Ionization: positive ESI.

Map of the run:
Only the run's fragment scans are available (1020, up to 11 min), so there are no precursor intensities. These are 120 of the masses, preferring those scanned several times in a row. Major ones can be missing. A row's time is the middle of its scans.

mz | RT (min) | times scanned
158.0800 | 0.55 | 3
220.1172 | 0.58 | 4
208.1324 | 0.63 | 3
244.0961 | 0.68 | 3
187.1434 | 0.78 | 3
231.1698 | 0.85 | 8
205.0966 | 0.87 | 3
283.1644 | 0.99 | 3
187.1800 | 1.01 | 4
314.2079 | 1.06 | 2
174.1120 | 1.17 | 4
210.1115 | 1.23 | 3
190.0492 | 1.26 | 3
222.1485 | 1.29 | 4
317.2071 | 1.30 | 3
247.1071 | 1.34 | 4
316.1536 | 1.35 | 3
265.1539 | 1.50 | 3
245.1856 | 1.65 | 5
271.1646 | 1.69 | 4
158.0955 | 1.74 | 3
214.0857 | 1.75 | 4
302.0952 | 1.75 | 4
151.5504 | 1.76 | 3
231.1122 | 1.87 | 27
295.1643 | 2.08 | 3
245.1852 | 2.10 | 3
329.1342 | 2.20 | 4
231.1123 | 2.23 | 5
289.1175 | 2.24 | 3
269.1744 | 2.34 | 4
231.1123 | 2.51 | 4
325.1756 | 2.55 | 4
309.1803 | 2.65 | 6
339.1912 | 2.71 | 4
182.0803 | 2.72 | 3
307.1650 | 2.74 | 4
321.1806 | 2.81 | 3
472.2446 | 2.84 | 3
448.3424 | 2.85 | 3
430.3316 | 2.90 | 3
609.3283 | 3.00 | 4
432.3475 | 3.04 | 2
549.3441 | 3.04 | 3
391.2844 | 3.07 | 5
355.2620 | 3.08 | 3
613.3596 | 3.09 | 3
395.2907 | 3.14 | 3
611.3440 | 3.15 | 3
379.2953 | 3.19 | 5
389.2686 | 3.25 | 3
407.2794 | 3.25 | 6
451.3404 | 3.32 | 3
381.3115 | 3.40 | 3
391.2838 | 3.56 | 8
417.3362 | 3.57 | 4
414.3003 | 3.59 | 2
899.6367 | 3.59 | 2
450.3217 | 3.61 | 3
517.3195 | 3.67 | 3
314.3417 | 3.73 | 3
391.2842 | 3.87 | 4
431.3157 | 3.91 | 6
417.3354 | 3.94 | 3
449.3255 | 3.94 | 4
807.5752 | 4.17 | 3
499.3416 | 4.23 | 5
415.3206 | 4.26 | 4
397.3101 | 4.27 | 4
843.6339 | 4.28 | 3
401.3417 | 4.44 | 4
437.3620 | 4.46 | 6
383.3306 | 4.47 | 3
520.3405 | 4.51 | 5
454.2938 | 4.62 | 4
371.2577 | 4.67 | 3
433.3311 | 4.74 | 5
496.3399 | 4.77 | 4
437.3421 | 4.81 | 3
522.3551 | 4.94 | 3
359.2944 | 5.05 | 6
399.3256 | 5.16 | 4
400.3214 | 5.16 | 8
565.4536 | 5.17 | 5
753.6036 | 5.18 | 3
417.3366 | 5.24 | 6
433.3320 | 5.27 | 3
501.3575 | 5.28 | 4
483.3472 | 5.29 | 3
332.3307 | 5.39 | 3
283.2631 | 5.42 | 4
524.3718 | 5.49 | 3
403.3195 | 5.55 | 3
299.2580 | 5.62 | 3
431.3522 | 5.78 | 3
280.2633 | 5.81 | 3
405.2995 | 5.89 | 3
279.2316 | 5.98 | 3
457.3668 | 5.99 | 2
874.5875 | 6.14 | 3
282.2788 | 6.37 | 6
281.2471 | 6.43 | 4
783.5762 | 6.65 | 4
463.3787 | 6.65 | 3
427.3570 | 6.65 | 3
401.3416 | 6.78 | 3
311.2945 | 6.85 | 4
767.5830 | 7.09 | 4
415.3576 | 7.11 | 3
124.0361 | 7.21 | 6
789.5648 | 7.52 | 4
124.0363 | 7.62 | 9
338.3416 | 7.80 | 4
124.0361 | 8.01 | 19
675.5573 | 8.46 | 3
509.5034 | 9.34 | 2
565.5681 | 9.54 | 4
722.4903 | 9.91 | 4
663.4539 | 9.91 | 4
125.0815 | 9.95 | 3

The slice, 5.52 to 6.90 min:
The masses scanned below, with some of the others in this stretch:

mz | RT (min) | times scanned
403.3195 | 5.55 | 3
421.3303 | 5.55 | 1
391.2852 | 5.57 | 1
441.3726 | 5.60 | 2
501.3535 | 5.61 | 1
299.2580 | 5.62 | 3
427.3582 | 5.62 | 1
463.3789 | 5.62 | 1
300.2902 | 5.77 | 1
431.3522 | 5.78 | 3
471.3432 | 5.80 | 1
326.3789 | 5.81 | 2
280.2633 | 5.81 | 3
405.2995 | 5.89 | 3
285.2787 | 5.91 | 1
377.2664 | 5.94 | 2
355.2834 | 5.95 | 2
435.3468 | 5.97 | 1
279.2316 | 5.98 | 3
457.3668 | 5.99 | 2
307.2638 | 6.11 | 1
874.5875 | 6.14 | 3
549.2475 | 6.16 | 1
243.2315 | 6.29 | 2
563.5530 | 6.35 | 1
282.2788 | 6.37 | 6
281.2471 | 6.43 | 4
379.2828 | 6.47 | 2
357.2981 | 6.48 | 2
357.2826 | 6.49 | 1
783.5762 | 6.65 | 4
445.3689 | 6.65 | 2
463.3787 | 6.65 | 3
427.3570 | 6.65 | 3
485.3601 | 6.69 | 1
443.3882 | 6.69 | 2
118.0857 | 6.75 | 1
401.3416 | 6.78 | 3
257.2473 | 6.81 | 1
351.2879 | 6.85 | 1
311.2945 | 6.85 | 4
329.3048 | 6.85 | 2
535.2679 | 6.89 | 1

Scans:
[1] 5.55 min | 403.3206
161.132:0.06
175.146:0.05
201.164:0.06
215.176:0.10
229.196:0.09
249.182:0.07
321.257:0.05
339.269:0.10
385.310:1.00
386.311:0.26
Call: The ion is C26H43O3+. Class: Steroids and steroid derivatives.
Peak formulas, by exact mass:
  161.132 = C12H17+
  201.164 = C15H21+
  229.196 = C17H25+
  321.257 = C24H33+
  339.269 = C24H35O+
  385.310 = C26H41O2+ loss of H2O

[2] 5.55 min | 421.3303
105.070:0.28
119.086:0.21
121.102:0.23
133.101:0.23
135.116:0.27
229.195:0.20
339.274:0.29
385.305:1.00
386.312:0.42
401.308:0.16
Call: Likely formula C26H44O4 ([M+H]+, ion C26H45O4+).

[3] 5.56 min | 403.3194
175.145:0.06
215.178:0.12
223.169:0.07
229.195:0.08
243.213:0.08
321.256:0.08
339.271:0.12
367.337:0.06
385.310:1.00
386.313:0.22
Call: The ion is C26H43O3+. A better scan would help confirm this.
Peak formulas, by exact mass:
  215.178 = C16H23+
  223.169 = C14H23O2+
  229.195 = C17H25+
  321.256 = C24H33+
  385.310 = C26H41O2+ loss of H2O

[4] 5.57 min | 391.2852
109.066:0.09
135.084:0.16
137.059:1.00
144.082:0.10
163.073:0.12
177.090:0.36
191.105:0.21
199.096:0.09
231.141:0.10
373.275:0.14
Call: Best ion formula, uncertain: C24H39O4+.
Peak formulas, by exact mass:
  137.059 = C8H9O2+
  177.090 = C11H13O2+
  199.096 = C10H15O4+
  373.275 = C24H37O3+ loss of H2O

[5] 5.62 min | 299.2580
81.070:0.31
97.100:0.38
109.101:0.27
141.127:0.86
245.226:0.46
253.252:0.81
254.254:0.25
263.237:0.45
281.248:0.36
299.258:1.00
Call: The ion is C18H35O3+.
Peak formulas, by exact mass:
  81.070 = C6H9+
  97.100 = C7H13+
  109.101 = C8H13+
  141.127 = C9H17O+
  245.226 = C18H29+ loss of 3 H2O
  253.252 = C17H33O+ loss of CH2O2
  263.237 = C18H31O+ loss of 2 H2O
  281.248 = C18H33O2+ loss of H2O
  299.258 = C18H35O3+ (precursor)

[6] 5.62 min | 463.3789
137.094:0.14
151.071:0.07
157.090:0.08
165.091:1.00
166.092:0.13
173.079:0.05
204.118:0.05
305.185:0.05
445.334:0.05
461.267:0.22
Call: Likely formula C29H50O4 ([M+H]+, ion C29H51O4+).
Peak formulas, by exact mass:
  165.091 = C10H13O2+
Possible structures for C29H50O4 [M+H]+ (probability):
  Cc1c(C)c2c(c(C)c1O)CCC(C)(CCCC(C)CC(O)CC(C)CCCC(C)(C)O)O2, p=0.14
  Cc1c(C)c2c(c(C)c1O)CCC(C)(CCCC(C)CCCC(C)CCCC(C)(O)CO)O2 (in silico), p=0.03
  Cc1c(C)c2c(c(C)c1O)CCC(C)(CCCC(C)CCCC(C)(O)CCCC(C)(C)O)O2, p=0.03
  something else, p=0.80

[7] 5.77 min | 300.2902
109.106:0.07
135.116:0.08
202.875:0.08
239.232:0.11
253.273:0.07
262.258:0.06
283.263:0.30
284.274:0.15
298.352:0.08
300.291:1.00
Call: Precursor loses NH3 to 283.263.

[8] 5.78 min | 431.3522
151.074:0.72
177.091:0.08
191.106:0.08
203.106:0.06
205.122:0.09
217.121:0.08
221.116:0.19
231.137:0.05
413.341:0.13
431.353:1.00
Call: The ion is C28H47O3+. Class: Prenol lipids.
Peak formulas, by exact mass:
  151.074 = C9H11O2+
  177.091 = C11H13O2+
  191.106 = C12H15O2+
  203.106 = C13H15O2+
  205.122 = C13H17O2+
  217.121 = C14H17O2+
  221.116 = C13H17O3+
  231.137 = C15H19O2+
  413.341 = C28H45O2+ loss of H2O

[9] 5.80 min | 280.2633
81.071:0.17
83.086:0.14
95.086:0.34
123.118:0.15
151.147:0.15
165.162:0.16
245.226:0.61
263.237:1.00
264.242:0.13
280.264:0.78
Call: The ion is C18H34NO+.
Peak formulas, by exact mass:
  81.071 = C6H9+
  83.086 = C6H11+
  95.086 = C7H11+
  151.147 = C11H19+
  245.226 = C18H29+ loss of H2O + NH3
  263.237 = C18H31O+ loss of NH3
  280.264 = C18H34NO+ (precursor)

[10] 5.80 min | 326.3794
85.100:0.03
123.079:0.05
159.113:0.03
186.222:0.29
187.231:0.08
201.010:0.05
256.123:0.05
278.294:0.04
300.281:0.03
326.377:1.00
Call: Best ion formula, uncertain: C22H48N+. A better scan would help confirm this.

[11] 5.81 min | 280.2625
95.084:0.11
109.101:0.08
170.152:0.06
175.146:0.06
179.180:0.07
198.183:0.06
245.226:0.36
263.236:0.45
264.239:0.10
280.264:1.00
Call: The ion is C18H34NO+.
Peak formulas, by exact mass:
  95.084 = C7H11+
  109.101 = C8H13+
  245.226 = C18H29+ loss of H2O + NH3
  263.236 = C18H31O+ loss of NH3
  280.264 = C18H34NO+ (precursor)

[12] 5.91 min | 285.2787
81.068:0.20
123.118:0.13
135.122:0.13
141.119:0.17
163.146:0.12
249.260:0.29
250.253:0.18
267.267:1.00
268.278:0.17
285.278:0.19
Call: The ion is C18H37O2+.

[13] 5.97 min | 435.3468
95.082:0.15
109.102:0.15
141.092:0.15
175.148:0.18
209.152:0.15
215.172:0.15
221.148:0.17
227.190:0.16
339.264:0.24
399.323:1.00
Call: The ion is C27H47O4+.

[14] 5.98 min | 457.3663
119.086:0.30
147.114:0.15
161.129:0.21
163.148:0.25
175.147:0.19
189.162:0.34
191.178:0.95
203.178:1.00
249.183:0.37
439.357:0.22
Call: The ion is C30H49O3+.
Peak formulas, by exact mass:
  119.086 = C9H11+
  163.148 = C12H19+
  175.147 = C13H19+
  189.162 = C14H21+
  191.178 = C14H23+
  203.178 = C15H23+
  249.183 = C16H25O2+
  439.357 = C30H47O2+ loss of H2O

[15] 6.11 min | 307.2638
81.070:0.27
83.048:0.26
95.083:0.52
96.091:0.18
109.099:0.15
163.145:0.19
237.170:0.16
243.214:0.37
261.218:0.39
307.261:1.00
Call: Best ion formula, uncertain: C20H35O2+. Much of the strong signal is not assigned to this ion.

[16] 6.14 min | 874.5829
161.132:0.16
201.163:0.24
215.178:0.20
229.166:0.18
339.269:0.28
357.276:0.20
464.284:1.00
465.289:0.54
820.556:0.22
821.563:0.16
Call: Likely formula C50H83NO9S ([M+H]+, ion C50H84NO9S+). Class: Steroids and steroid derivatives. A better scan would help confirm this.
Peak formulas, by exact mass:
  161.132 = C12H17+
  201.163 = C15H21+
  215.178 = C16H23+
  357.276 = C24H37O2+
  820.556 = C50H78NO6S+ loss of 3 H2O
  821.563 = C50H79NO6S+•
Possible structures for C50H83NO9S [M+H]+ (probability):
  CC(CCC(=O)OC1CCC2(C)C(CCC3C2CC(O)C2(C)C(C(C)CCC(=O)NCCS(=O)(=O)O)CCC32)C1)C1CCC2C3C(O)CC4CC(O)CCC4(C)C3CCC12C, p=0.17
  CC(CCC(=O)OC1CCC2(C)C(C1)CC(O)C1C2CCC2(C)C(C(C)CCC(=O)NCCS(=O)(=O)O)CCC12)C1CCC2C3C(O)CC4CC(O)CCC4(C)C3CCC12C, p=0.13
  CC(CCC(=O)OC1CCC2(C)C(CCC3C2CC(O)C2(C)C(C(C)CCC(=O)NCCS(=O)(=O)O)CCC32)C1)C1CCC2C3CCC4CC(O)CCC4(C)C3CC(O)C12C (in silico), p=0.03
  something else, p=0.67

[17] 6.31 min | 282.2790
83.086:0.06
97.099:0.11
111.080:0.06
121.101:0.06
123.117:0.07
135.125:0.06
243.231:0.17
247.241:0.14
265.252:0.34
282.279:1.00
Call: The ion is C18H36NO+.
Peak formulas, by exact mass:
  83.086 = C6H11+
  111.080 = C7H11O+
  121.101 = C9H13+
  123.117 = C9H15+
  247.241 = C18H31+ loss of H2O + NH3
  265.252 = C18H33O+ loss of NH3
  282.279 = C18H36NO+ (precursor)

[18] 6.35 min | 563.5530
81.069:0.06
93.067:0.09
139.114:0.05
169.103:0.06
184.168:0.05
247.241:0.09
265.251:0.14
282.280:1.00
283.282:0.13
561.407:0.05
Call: Best ion formula, uncertain: C36H71N2O2+. The call may need more than this one scan.

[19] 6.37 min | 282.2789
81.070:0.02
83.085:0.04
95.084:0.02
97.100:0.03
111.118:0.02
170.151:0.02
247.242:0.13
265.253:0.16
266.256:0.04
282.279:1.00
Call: The ion is C18H36NO+.
Peak formulas, by exact mass:
  81.070 = C6H9+
  83.085 = C6H11+
  95.084 = C7H11+
  247.242 = C18H31+ loss of H2O + NH3
  265.253 = C18H33O+ loss of NH3
  282.279 = C18H36NO+ (precursor)

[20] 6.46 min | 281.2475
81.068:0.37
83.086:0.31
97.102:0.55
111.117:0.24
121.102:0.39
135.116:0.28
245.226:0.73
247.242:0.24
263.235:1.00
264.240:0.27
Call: The ion is C18H33O2+.
Peak formulas, by exact mass:
  83.086 = C6H11+
  97.102 = C7H13+
  111.117 = C8H15+
  121.102 = C9H13+
  135.116 = C10H15+
  245.226 = C18H29+ loss of 2 H2O
  263.235 = C18H31O+ loss of H2O

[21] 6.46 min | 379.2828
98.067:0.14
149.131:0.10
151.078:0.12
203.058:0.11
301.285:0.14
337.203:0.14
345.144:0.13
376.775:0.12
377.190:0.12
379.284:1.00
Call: Best ion formula, uncertain: C23H39O4+. A better scan would help confirm this.

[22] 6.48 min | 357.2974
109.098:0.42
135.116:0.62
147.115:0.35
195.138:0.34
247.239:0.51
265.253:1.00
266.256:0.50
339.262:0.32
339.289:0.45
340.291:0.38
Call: The ion is C21H41O4+. A better scan would help confirm this.

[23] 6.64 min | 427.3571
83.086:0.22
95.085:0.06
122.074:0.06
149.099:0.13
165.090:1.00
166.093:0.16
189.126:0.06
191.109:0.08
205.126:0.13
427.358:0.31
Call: Likely formula C29H46O2 ([M+H]+, ion C29H47O2+).
Peak formulas, by exact mass:
  83.086 = C6H11+
  95.085 = C7H11+
  165.090 = C10H13O2+
  189.126 = C13H17O+
  427.358 = C29H47O2+ (precursor)
Possible structures for C29H46O2 [M+H]+ (probability):
  CC(C)=CCCC(C)=CCCC(C)CCCC1(C)CCc2c(C)c(O)c(C)c(C)c2O1, p=0.32
  Cc1c(C)c2c(c(C)c1O)CCC(C)(CCCC(C)CC=CC(C)C=CCC(C)C)O2, p=0.16
  CC(C)=CCCC(C)CCCC(C)=CCCC1(C)CCc2c(C)c(O)c(C)c(C)c2O1 (in silico), p=0.03
  something else, p=0.49

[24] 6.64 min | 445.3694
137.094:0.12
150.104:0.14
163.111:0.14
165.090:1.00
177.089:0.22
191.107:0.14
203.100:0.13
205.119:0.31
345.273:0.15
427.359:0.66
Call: Precursor loses H2O to 427.359.

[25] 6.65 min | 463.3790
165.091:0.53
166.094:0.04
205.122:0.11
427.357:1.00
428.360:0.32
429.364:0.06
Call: Tentatively Cc1c(C)c2c(c(C)c1O)CCC(C)(CCCC(C)CCCC(C)(O)CCCC(C)(C)O)O2 or a related isomer (C29H50O4, [M+H]+).
Peak formulas, by exact mass:
  165.091 = C10H13O2+
  205.122 = C13H17O2+
  427.357 = C29H47O2+ loss of 2 H2O
Possible structures for C29H50O4 [M+H]+ (probability):
  Cc1c(C)c2c(c(C)c1O)CCC(C)(CCCC(C)CCCC(C)(O)CCCC(C)(C)O)O2, p=0.37
  CC1=C(C)C(=O)C(CCC(C)(O)CCCC(C)CCCC(C)CCCC(C)(C)O)=C(C)C1=O, p=0.10
  Cc1c(C)c2c(c(C)c1O)CCC(C)(CCCC(C)CC(O)CC(C)CCCC(C)(C)O)O2, p=0.09
  Cc1c(C)c2c(c(C)c1O)CC(O)C(C)(CCCC(C)CCCC(C)CCCC(C)CO)O2 (in silico), p=0.04
  something else, p=0.40

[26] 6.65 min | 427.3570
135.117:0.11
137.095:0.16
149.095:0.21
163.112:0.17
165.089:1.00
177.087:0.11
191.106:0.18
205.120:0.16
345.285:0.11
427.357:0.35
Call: Likely formula C29H46O2 ([M+H]+, ion C29H47O2+). Much of the strong signal is not assigned to this ion.

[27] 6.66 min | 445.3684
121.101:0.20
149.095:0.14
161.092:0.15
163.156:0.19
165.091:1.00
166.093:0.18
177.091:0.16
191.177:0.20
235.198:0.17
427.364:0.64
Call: Best ion formula, uncertain: C29H49O3+.

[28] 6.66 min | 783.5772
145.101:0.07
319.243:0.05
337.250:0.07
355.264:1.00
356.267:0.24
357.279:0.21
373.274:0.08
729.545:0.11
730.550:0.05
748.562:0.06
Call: Tentatively CC(CCC(=O)O)C1CCC2C3C(O)CC4CC(OC(=O)CCC(C)C5CCC6C7C(O)CC8CC(O)CCC8(C)C7CC(O)C56C)CCC4(C)C3CCC12C or a related isomer (C48H78O8, [M+H]+).
Peak formulas, by exact mass:
  145.101 = C11H13+
  337.250 = C24H33O+
  355.264 = C24H35O2+
  357.279 = C24H37O2+
  373.274 = C24H37O3+
  729.545 = C48H73O5+ loss of 3 H2O
Possible structures for C48H78O8 [M+H]+ (probability):
  CC(CCC(=O)O)C1CCC2C3C(O)CC4CC(OC(=O)CCC(C)C5CCC6C7C(O)CC8CC(O)CCC8(C)C7CC(O)C56C)CCC4(C)C3CCC12C, p=0.42
  CC(CCC(=O)OC1CCC2(C)C(C1)CC(O)C1C2CC(O)C2(C)C(C(C)CCC(=O)O)CCC12)C1CCC2C3CCC4CC(O)CCC4(C)C3CC(O)C12C, p=0.12
  CC(CCC(=O)OC1CCC2(C)C(C1)CC(O)C1C2CC(O)C2(C)C(C(C)CCC(=O)O)CCC12)C1CCC2C3C(O)CC4CC(O)CCC4(C)C3CCC12C, p=0.07
  something else, p=0.39

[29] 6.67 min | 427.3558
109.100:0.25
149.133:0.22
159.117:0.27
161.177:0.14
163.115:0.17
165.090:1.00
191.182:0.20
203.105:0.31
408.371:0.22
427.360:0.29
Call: The ion is C29H47O2+.
Peak formulas, by exact mass:
  149.133 = C11H17+
  159.117 = C12H15+
  165.090 = C10H13O2+
  203.105 = C13H15O2+
  427.360 = C29H47O2+ (precursor)

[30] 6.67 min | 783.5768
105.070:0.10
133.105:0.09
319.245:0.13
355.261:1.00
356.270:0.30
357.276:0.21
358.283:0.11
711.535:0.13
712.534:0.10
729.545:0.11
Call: Likely formula C48H78O8 ([M+H]+, ion C48H79O8+).
Peak formulas, by exact mass:
  105.070 = C8H9+
  355.261 = C24H35O2+
  356.270 = C24H36O2+•
  357.276 = C24H37O2+
  711.535 = C48H71O4+
  729.545 = C48H73O5+ loss of 3 H2O

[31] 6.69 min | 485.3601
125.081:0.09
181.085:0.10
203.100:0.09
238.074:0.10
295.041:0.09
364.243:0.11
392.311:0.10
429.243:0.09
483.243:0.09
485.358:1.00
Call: Appears at about the same time as scan 25, and the two masses fit one molecule, C29H50O4, as [M+H]+ there and [M+Na]+ here. So this ion is probably C29H50NaO4+.

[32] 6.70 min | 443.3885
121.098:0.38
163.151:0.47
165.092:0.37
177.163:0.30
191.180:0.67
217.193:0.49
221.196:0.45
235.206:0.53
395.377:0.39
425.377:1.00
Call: The ion is C30H51O2+.

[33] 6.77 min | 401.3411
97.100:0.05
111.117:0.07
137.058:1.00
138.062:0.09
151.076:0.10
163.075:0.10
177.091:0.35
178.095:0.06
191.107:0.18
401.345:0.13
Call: The ion is C27H45O2+.
Peak formulas, by exact mass:
  97.100 = C7H13+
  111.117 = C8H15+
  137.058 = C8H9O2+
  151.076 = C9H11O2+
  163.075 = C10H11O2+
  177.091 = C11H13O2+

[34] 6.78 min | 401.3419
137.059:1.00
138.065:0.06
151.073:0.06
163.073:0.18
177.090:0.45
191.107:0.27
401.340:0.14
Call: The ion is C27H45O2+.
Peak formulas, by exact mass:
  137.059 = C8H9O2+
  177.090 = C11H13O2+
  191.107 = C12H15O2+
  401.340 = C27H45O2+ (precursor)

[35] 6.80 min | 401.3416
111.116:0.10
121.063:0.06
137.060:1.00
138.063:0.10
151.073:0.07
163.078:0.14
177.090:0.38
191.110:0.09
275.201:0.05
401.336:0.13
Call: The ion is C27H45O2+.
Peak formulas, by exact mass:
  111.116 = C8H15+
  137.060 = C8H9O2+
  177.090 = C11H13O2+
  275.201 = C18H27O2+
  401.336 = C27H45O2+ (precursor)

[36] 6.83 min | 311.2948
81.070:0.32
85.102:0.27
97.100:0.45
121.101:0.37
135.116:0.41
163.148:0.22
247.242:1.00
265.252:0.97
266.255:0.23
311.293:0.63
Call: Likely formula C20H38O2 ([M+H]+, ion C20H39O2+).
Peak formulas, by exact mass:
  81.070 = C6H9+
  85.102 = C6H13+
  97.100 = C7H13+
  121.101 = C9H13+
  135.116 = C10H15+
  163.148 = C12H19+
  247.242 = C18H31+
  265.252 = C18H33O+ loss of C2H6O
  311.293 = C20H39O2+ (precursor)

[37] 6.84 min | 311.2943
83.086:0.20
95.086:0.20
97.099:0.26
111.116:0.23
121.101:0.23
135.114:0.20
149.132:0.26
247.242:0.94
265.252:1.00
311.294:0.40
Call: The ion is C20H39O2+.
Peak formulas, by exact mass:
  83.086 = C6H11+
  95.086 = C7H11+
  111.116 = C8H15+
  121.101 = C9H13+
  149.132 = C11H17+
  247.242 = C18H31+
  265.252 = C18H33O+ loss of C2H6O
  311.294 = C20H39O2+ (precursor)

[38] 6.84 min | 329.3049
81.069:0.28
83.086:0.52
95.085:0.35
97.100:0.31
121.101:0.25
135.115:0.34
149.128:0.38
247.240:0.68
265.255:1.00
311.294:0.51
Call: Best ion formula, uncertain: C20H41O3+. A better scan would help confirm this.

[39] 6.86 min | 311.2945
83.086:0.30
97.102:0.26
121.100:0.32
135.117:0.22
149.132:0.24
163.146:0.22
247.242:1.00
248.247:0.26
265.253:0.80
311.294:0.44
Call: Likely formula C20H38O2 ([M+H]+, ion C20H39O2+). A better scan would help confirm this.
Peak formulas, by exact mass:
  97.102 = C7H13+
  121.100 = C9H13+
  135.117 = C10H15+
  149.132 = C11H17+
  247.242 = C18H31+
  265.253 = C18H33O+ loss of C2H6O
  311.294 = C20H39O2+ (precursor)

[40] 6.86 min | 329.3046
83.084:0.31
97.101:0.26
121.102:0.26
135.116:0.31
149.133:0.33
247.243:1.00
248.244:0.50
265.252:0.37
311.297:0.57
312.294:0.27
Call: Best ion formula, uncertain: C20H41O3+. A better scan would help confirm this.

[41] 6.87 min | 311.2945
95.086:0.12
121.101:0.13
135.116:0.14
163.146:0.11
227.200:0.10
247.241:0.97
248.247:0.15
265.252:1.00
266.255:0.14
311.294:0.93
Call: Likely formula C20H38O2 ([M+H]+, ion C20H39O2+).
Peak formulas, by exact mass:
  95.086 = C7H11+
  121.101 = C9H13+
  135.116 = C10H15+
  227.200 = C14H27O2+ loss of C6H12
  247.241 = C18H31+
  265.252 = C18H33O+ loss of C2H6O
  311.294 = C20H39O2+ (precursor)

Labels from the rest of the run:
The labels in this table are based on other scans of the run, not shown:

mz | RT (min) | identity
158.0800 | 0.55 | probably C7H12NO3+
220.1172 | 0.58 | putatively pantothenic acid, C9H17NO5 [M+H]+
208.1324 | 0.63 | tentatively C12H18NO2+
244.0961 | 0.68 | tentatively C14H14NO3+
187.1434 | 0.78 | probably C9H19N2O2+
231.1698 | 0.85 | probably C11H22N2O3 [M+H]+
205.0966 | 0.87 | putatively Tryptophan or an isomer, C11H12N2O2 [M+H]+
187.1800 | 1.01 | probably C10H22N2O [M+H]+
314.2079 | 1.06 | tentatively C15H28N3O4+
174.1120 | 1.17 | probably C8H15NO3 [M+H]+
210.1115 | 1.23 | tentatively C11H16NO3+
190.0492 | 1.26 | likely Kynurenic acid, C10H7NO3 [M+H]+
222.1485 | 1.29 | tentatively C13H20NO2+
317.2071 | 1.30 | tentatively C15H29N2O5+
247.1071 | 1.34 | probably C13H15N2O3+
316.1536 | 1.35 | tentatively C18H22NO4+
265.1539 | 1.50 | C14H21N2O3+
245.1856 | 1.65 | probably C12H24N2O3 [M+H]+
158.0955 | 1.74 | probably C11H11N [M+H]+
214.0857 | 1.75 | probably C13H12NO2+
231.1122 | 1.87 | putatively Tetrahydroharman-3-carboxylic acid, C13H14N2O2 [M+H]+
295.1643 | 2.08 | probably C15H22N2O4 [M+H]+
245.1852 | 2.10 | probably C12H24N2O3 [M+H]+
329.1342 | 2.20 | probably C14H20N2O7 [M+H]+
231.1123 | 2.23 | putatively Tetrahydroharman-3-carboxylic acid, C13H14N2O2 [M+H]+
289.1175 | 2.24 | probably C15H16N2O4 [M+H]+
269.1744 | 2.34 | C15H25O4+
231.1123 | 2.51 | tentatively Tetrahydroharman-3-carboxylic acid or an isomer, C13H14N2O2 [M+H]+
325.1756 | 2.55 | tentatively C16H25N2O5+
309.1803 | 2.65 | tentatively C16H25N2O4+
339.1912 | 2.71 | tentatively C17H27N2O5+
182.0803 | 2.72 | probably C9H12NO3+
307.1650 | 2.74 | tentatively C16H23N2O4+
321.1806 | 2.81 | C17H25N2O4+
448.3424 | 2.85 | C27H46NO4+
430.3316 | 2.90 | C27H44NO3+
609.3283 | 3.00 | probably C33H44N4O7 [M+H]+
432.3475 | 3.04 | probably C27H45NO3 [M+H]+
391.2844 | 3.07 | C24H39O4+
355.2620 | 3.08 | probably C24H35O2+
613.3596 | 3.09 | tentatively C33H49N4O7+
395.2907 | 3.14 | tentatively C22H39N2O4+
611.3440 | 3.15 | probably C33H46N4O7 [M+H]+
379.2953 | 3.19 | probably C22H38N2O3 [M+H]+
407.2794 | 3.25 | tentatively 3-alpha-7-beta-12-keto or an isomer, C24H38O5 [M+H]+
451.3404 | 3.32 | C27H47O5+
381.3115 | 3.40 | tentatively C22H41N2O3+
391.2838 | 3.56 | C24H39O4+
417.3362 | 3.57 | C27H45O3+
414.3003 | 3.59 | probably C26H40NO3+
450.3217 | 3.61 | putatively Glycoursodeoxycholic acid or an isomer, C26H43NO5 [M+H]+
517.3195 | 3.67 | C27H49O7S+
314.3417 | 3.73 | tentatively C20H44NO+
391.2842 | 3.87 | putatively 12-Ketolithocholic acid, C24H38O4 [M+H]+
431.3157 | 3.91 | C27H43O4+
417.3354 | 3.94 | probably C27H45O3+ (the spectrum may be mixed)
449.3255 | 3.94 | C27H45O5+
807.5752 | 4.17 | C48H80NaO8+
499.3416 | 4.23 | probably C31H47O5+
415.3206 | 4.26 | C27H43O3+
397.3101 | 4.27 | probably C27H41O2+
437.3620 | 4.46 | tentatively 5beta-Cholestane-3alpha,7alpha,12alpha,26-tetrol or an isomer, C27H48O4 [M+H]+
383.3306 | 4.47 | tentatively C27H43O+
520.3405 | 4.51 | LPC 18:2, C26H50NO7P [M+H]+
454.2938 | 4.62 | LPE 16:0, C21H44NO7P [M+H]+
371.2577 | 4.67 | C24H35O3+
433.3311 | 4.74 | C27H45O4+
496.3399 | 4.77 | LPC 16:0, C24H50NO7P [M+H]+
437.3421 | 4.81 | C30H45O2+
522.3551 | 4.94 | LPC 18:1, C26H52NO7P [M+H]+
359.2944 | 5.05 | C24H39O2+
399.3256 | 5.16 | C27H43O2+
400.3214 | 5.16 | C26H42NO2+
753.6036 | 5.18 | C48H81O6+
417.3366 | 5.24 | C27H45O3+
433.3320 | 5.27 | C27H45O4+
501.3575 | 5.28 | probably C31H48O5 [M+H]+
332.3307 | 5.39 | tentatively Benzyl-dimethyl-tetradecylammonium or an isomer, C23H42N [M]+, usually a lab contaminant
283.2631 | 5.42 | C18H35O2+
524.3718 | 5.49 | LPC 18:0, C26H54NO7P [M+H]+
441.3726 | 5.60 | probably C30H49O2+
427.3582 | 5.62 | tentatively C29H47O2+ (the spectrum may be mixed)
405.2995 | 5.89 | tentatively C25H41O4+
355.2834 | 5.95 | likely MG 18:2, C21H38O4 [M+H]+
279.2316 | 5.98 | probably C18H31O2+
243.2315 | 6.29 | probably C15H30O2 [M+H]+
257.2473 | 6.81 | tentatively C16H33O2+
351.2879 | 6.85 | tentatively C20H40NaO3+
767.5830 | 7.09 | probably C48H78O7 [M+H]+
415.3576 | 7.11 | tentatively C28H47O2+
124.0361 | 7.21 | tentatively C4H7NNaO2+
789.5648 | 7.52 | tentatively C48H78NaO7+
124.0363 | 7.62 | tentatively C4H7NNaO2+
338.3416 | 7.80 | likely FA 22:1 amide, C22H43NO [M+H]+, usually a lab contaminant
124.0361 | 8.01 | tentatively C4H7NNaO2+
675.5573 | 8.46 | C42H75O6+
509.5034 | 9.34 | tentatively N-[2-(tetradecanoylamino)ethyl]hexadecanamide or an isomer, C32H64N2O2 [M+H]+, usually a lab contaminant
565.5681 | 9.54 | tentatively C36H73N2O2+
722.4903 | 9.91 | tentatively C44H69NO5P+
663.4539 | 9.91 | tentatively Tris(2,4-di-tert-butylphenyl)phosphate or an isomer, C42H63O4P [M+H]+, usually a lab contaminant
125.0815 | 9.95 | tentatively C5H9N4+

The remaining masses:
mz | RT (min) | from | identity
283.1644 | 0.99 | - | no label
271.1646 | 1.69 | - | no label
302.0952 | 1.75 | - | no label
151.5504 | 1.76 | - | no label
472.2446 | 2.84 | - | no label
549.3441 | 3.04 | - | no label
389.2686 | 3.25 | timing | probably [M+H-H2O]+ of the molecule that gives 407.2794 (tentatively 3-alpha-7-beta-12-keto or an isomer)
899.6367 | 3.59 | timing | probably [2M+H]+ of the molecule that gives 450.3217 (putatively Glycoursodeoxycholic acid or an isomer)
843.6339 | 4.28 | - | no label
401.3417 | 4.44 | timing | probably [M+H-2H2O]+ of the molecule that gives 437.3620 (C27H48O4)
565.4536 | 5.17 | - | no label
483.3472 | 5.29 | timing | probably [M+H-H2O]+ of the molecule that gives 501.3575 (C31H48O5)
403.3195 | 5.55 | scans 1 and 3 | C26H43O3+
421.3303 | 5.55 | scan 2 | probably C26H44O4 [M+H]+
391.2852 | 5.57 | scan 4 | tentatively C24H39O4+
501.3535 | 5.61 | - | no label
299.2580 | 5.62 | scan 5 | C18H35O3+
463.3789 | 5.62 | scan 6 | probably C29H50O4 [M+H]+
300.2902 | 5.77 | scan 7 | no label
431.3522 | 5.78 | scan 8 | C28H47O3+
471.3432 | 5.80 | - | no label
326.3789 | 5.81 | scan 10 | tentatively C22H48N+
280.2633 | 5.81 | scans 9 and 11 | C18H34NO+
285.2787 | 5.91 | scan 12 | probably C18H37O2+
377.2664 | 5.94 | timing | probably [M+Na]+ of the molecule that gives 355.2834 (likely MG 18:2)
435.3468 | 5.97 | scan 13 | probably C27H47O4+
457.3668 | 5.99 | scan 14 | C30H49O3+
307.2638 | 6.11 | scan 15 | tentatively C20H35O2+ (the spectrum may be mixed)
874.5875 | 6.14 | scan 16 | probably C50H83NO9S [M+H]+
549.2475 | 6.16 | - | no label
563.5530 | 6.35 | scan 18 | tentatively C36H71N2O2+
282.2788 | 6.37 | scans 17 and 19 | C18H36NO+
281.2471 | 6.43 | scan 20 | C18H33O2+
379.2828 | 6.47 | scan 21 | tentatively C23H39O4+
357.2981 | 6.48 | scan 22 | probably C21H41O4+
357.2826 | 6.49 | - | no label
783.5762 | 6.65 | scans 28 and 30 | tentatively CC(CCC(=O)O)C1CCC2C3C(O)CC4CC(OC(=O)CCC(C)C5CCC6C7C(O)CC8CC(O)CCC8(C)C7CC(O)C56C)CCC4(C)C3CCC12C or an isomer, C48H78O8 [M+H]+
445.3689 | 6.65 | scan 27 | tentatively C29H49O3+
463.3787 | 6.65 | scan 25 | tentatively Cc1c(C)c2c(c(C)c1O)CCC(C)(CCCC(C)CCCC(C)(O)CCCC(C)(C)O)O2 or an isomer, C29H50O4 [M+H]+
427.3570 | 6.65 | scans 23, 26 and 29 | probably C29H46O2 [M+H]+
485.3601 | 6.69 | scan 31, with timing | probably [M+Na]+ of the molecule that gives 463.3787 (C29H50O4)
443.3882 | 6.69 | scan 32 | probably C30H51O2+
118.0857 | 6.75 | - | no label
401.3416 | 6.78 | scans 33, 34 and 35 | C27H45O2+
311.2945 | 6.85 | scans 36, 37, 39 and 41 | probably C20H38O2 [M+H]+
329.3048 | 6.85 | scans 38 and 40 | tentatively C20H41O3+
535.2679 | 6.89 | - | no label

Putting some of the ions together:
- At 3.25 min, 2 masses probably come from one molecule, tentatively 3-alpha-7-beta-12-keto or an isomer (C24H38O5): 407.2794 [M+H]+ and 389.2686 [M+H-H2O]+.
- At 3.61 min, 2 masses probably come from one molecule, putatively Glycoursodeoxycholic acid or an isomer (C26H43NO5): 450.3217 [M+H]+ and 899.6367 [2M+H]+.
- At 4.46 min, 2 masses probably come from one molecule, tentatively 5beta-Cholestane-3alpha,7alpha,12alpha,26-tetrol or an isomer (C27H48O4): 437.3620 [M+H]+ and 401.3417 [M+H-2H2O]+.
- At 5.28 min, 2 masses probably come from one molecule, C31H48O5: 501.3575 [M+H]+ and 483.3472 [M+H-H2O]+.
- At 5.95 min, 2 masses probably come from one molecule, likely MG 18:2 (C21H38O4): 355.2834 [M+H]+ and 377.2664 [M+Na]+.
- At 6.65 min, 2 masses probably come from one molecule, tentatively Cc1c(C)c2c(c(C)c1O)CCC(C)(CCCC(C)CCCC(C)(O)CCCC(C)(C)O)O2 or an isomer (C29H50O4): 463.3787 [M+H]+ and 485.3601 [M+Na]+.